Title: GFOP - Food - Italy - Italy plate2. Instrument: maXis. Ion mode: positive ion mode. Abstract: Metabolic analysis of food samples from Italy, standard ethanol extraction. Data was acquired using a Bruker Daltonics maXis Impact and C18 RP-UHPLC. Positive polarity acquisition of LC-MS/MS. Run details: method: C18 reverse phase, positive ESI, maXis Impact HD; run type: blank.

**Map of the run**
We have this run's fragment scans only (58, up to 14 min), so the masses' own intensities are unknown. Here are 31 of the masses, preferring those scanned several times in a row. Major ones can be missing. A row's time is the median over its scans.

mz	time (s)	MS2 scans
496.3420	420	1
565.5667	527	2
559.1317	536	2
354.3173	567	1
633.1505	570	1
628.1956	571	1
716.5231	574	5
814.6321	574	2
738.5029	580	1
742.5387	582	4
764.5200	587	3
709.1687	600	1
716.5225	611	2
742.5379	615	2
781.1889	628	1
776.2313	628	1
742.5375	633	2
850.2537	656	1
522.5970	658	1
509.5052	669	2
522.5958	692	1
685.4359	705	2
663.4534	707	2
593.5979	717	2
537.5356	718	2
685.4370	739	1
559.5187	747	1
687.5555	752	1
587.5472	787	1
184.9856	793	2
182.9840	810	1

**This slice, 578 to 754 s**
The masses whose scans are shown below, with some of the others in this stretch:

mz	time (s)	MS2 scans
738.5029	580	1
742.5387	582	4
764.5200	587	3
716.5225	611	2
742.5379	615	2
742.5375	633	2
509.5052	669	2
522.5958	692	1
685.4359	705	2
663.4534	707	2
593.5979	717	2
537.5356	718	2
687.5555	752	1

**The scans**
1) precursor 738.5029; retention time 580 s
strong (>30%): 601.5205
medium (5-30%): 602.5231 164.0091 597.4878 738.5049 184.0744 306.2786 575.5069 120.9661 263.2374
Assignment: Ion formula probably C39H74NNaO8P+. Estimated probability 0.86.
Fragment ions: 164.0091 C2H8NNaO4P+ | 263.2374 C18H31O+ | 575.5069 C37H67O4+ loss of C2H7NNaO4P | 738.5049 C39H74NNaO8P+ precursor

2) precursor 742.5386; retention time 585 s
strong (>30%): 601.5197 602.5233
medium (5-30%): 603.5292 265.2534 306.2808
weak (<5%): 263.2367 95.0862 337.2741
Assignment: Fragments are those of a phosphatidylethanolamine. Mass fits PE 36:3, C41H76NO8P, as [M+H]+.
Fragment ions: 263.2367 C18H31O+ | 265.2534 C18H33O+ | 306.2808 C20H36NO+ | 601.5197 C39H69O4+ loss of C2H8NO4P

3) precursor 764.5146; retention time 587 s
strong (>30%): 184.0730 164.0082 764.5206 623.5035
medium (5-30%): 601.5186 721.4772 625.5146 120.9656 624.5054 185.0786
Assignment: Appears at about the same time as scan 2, and the two masses fit one molecule, C41H76NO8P, as [M+H]+ there and [M+Na]+ here. The ion is then C41H76NNaO8P+.
Fragment ions: 164.0082 C2H8NNaO4P+ | 721.4772 C39H71NaO8P+ loss of C2H5N | 764.5206 C41H76NNaO8P+ precursor

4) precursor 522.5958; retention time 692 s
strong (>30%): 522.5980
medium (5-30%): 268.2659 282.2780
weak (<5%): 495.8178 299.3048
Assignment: Ion formula probably C36H76N+.

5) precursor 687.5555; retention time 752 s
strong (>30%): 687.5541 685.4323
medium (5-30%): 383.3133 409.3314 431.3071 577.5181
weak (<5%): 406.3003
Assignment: The ion is C41H76NaO6+.

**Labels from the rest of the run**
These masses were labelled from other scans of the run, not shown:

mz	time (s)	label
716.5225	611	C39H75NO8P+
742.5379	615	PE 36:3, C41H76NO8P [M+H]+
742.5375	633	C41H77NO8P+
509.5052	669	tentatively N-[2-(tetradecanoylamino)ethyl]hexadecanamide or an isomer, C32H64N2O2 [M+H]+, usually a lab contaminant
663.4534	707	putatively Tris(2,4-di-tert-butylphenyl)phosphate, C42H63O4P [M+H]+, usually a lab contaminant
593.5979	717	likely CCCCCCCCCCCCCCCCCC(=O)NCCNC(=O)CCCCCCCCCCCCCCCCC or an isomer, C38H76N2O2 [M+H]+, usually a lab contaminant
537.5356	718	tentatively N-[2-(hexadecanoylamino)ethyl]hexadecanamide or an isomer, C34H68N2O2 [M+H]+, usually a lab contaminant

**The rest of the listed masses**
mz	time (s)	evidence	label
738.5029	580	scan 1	tentatively C39H74NNaO8P+
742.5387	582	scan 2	PE 36:3, C41H76NO8P [M+H]+
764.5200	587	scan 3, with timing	probably [M+Na]+ of the molecule that gives 742.5387 (PE 36:3)
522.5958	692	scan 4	tentatively C36H76N+
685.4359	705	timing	probably [M+Na]+ of the molecule that gives 663.4534 (putatively Tris(2,4-di-tert-butylphenyl)phosphate), usually a lab contaminant
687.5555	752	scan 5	probably C41H76NaO6+

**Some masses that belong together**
- At 582 s, 2 masses probably come from one molecule, PE 36:3 (C41H76NO8P): 742.5387 [M+H]+ and 764.5200 [M+Na]+.
- At 707 s, 2 masses probably come from one molecule, putatively Tris(2,4-di-tert-butylphenyl)phosphate (C42H63O4P), usually a lab contaminant: 663.4534 [M+H]+ and 685.4359 [M+Na]+.